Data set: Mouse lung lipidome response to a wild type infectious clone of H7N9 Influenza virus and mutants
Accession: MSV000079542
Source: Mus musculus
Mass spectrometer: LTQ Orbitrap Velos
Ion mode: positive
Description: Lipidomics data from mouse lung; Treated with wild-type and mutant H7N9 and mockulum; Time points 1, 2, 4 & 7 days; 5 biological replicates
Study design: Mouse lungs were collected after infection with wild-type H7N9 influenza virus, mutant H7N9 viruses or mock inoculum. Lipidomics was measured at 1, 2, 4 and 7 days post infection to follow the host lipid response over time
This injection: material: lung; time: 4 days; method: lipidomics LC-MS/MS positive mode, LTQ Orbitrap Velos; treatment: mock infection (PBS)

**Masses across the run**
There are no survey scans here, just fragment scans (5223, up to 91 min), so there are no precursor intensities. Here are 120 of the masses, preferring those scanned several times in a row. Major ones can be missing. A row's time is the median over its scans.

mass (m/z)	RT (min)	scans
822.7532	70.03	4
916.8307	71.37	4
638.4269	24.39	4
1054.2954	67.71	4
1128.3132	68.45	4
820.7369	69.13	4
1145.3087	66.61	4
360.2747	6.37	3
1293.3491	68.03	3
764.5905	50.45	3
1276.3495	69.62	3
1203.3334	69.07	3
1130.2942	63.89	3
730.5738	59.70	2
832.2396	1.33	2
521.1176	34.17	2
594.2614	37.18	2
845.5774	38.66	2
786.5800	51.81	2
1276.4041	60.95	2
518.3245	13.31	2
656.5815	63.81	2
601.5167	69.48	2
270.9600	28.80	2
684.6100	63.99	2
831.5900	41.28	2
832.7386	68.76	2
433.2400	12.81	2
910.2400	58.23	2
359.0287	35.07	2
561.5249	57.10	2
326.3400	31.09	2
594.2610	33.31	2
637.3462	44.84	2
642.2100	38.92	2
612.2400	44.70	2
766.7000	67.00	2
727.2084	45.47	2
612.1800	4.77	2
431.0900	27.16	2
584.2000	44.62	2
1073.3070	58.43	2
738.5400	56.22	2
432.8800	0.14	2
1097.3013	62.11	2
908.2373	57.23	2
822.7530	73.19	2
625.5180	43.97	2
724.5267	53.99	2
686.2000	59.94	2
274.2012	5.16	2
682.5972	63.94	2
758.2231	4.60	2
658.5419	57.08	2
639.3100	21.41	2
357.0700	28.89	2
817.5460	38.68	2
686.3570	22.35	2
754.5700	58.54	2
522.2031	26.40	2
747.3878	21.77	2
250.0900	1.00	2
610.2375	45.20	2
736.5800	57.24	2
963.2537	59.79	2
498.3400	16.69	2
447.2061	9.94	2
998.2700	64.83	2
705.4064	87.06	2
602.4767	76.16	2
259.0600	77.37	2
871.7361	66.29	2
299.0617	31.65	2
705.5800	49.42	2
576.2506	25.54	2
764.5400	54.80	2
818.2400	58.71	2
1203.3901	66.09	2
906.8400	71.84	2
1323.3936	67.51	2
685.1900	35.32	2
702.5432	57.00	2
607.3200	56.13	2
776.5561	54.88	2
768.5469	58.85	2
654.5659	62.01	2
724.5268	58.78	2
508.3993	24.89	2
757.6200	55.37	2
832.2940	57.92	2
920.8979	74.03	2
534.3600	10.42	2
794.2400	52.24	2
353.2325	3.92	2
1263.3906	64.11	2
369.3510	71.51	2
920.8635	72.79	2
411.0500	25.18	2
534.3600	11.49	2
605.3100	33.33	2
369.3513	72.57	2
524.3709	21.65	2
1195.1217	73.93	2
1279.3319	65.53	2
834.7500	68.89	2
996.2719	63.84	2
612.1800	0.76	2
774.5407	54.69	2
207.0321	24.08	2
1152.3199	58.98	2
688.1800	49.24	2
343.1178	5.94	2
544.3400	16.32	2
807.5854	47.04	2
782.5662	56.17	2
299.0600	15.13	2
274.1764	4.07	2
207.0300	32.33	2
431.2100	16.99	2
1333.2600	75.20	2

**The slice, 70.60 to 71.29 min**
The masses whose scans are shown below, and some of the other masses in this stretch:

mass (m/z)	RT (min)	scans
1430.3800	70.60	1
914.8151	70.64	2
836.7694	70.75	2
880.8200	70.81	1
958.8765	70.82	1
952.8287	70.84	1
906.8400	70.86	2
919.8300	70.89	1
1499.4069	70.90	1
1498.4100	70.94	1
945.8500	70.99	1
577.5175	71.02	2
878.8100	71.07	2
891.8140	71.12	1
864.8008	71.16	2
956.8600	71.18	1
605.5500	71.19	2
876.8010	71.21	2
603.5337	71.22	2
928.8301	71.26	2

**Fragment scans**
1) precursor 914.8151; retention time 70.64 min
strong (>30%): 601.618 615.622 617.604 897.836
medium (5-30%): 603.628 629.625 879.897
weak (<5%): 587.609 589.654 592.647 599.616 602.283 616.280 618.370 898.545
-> Tentative composition C58H108NO6+.

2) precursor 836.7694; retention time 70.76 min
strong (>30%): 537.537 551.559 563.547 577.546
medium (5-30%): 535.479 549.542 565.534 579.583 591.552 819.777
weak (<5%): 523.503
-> Ion formula C52H102NO6+; adduct and structure open. This scan alone may not settle the call.

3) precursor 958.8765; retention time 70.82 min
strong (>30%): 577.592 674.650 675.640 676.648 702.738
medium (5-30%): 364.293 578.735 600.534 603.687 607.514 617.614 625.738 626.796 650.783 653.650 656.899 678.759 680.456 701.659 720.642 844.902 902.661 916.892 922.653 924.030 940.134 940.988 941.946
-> Tentative composition C61H116NO6+.

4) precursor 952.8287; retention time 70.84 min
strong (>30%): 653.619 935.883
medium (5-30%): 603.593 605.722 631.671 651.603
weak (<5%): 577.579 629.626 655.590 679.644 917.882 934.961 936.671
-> Ion formula C61H110NO6+; adduct and structure open. This scan alone may not settle the call. Much of the strong signal is not assigned to this ion.

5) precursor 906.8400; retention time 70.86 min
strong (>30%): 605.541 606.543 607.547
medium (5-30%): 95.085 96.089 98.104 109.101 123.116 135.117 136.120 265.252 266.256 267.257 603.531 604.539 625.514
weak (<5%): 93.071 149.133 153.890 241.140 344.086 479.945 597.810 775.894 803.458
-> Tentative composition C57H110NO6+. What was isolated is the M+2 isotope of that ion.

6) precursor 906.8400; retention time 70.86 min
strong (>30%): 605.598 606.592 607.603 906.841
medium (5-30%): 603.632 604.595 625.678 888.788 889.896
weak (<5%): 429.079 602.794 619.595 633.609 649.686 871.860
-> Tentative composition C57H110NO6+. What was isolated is the M+2 isotope of that ion.

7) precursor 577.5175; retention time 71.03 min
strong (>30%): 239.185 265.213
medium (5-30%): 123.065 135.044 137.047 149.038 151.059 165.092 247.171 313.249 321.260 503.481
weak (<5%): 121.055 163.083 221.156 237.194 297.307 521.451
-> Ion formula C37H69O4+; adduct and structure open. This scan alone may not settle the call.

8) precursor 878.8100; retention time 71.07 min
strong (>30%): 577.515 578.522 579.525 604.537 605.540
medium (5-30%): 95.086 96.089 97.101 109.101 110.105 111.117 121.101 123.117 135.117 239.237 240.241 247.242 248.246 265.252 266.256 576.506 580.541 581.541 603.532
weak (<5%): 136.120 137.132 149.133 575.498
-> Tentative composition C55H106NO6+. What was isolated is the M+2 isotope of that ion.

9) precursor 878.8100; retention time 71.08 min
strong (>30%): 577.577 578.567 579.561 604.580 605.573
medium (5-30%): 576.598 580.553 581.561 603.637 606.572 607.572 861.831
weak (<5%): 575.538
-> Tentative composition C55H106NO6+. What was isolated is the M+2 isotope of that ion.

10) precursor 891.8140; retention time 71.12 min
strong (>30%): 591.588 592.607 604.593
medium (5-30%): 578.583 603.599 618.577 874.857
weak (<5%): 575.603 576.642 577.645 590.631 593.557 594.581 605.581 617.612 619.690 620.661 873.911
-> Tentative composition C56H108NO6+. What was isolated is the M+1 isotope of that ion.

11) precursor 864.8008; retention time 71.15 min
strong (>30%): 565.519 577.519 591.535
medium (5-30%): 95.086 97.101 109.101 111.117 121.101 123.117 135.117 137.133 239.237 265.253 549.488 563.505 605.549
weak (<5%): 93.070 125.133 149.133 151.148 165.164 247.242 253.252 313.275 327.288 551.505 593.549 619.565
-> [M+NH4]+ of TG 51:1, C54H102O6 (rule-based lipid annotation).
Fragment ions: 605.549: C39H73O4+; 593.549: C38H73O4+; 591.535: C38H71O4+; 577.519: C37H69O4+; 565.519: C36H69O4+; 563.505: C36H67O4+; 551.505: C35H67O4+; 549.488: C35H65O4+; 265.253: C18H33O+; 247.242: C18H31+; 239.237: C16H31O+; 151.148: C11H19+; 137.133: C10H17+; 135.117: C10H15+; 123.117: C9H15+; 121.101: C9H13+; 111.117: C8H15+; 109.101: C8H13+; 97.101: C7H13+; 95.086: C7H11+

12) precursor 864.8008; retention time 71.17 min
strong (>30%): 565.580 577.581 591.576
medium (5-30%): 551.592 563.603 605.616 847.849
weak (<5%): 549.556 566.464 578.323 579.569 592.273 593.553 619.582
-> Ion formula C54H106NO6+; adduct and structure open. This scan alone may not settle the call.

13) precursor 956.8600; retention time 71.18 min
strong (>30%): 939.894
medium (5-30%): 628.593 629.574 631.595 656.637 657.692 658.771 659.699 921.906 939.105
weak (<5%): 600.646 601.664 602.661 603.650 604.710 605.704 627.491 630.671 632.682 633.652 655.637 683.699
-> Tentative composition C61H114NO6+. Much of the strong signal is not assigned to this ion.

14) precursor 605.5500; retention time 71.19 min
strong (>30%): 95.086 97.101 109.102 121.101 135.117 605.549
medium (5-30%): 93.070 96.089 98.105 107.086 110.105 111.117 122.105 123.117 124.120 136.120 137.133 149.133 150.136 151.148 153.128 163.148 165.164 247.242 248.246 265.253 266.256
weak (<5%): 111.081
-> Ion formula C39H73O4+; adduct and structure open. Class: Glycerolipids.
Fragment ions: 605.549: C39H73O4+ precursor; 265.253: C18H33O+; 247.242: C18H31+; 165.164: C12H21+; 163.148: C12H19+; 153.128: C10H17O+; 151.148: C11H19+; 149.133: C11H17+; 137.133: C10H17+; 135.117: C10H15+; 123.117: C9H15+; 121.101: C9H13+; 111.117: C8H15+; 111.081: C7H11O+; 109.102: C8H13+; 107.086: C8H11+; 97.101: C7H13+; 95.086: C7H11+; 93.070: C7H9+

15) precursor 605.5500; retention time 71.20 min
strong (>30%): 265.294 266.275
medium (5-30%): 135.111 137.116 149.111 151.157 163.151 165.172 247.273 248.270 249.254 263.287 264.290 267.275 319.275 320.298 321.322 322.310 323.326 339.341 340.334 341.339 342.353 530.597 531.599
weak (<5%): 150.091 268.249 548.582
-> Ion formula C39H73O4+; adduct and structure open. This scan alone may not settle the call.

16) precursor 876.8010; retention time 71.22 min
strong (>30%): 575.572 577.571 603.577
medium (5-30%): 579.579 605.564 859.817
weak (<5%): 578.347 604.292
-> Ion formula C55H106NO6+; adduct and structure open. This scan alone may not settle the call.

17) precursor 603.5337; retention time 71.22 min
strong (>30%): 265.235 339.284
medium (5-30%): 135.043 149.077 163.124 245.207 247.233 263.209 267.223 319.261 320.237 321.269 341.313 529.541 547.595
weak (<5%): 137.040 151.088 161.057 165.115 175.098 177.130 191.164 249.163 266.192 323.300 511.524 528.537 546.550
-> Tentative composition C39H71O4+. Much of the strong signal is not assigned to this ion.

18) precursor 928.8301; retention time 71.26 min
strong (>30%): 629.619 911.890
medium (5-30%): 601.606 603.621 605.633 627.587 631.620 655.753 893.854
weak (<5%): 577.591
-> Tentative composition C59H110NO6+.

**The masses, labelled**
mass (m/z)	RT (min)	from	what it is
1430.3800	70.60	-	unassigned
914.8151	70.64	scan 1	tentatively C58H108NO6+
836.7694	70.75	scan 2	probably C52H102NO6+
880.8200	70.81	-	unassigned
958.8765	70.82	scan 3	tentatively C61H116NO6+
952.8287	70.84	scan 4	probably C61H110NO6+ (the spectrum may be mixed)
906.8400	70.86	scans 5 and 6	perhaps an isotope peak of C57H110NO6+
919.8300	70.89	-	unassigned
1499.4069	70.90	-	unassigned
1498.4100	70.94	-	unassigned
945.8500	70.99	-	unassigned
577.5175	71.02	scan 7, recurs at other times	probably C37H69O4+ (perhaps background, or a peak's tail)
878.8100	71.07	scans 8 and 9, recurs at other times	perhaps an isotope peak of C55H106NO6+ (perhaps background, or a peak's tail)
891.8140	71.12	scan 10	perhaps an isotope peak of C56H108NO6+
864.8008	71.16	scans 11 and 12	TG 51:1, C54H102O6 [M+NH4]+
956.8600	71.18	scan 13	tentatively C61H114NO6+ (the spectrum may be mixed)
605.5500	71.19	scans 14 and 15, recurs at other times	C39H73O4+ (perhaps background, or a peak's tail)
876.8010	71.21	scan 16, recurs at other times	probably C55H106NO6+ (perhaps background, or a peak's tail)
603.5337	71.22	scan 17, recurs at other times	tentatively C39H71O4+ (the spectrum may be mixed) (perhaps background, or a peak's tail)
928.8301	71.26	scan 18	tentatively C59H110NO6+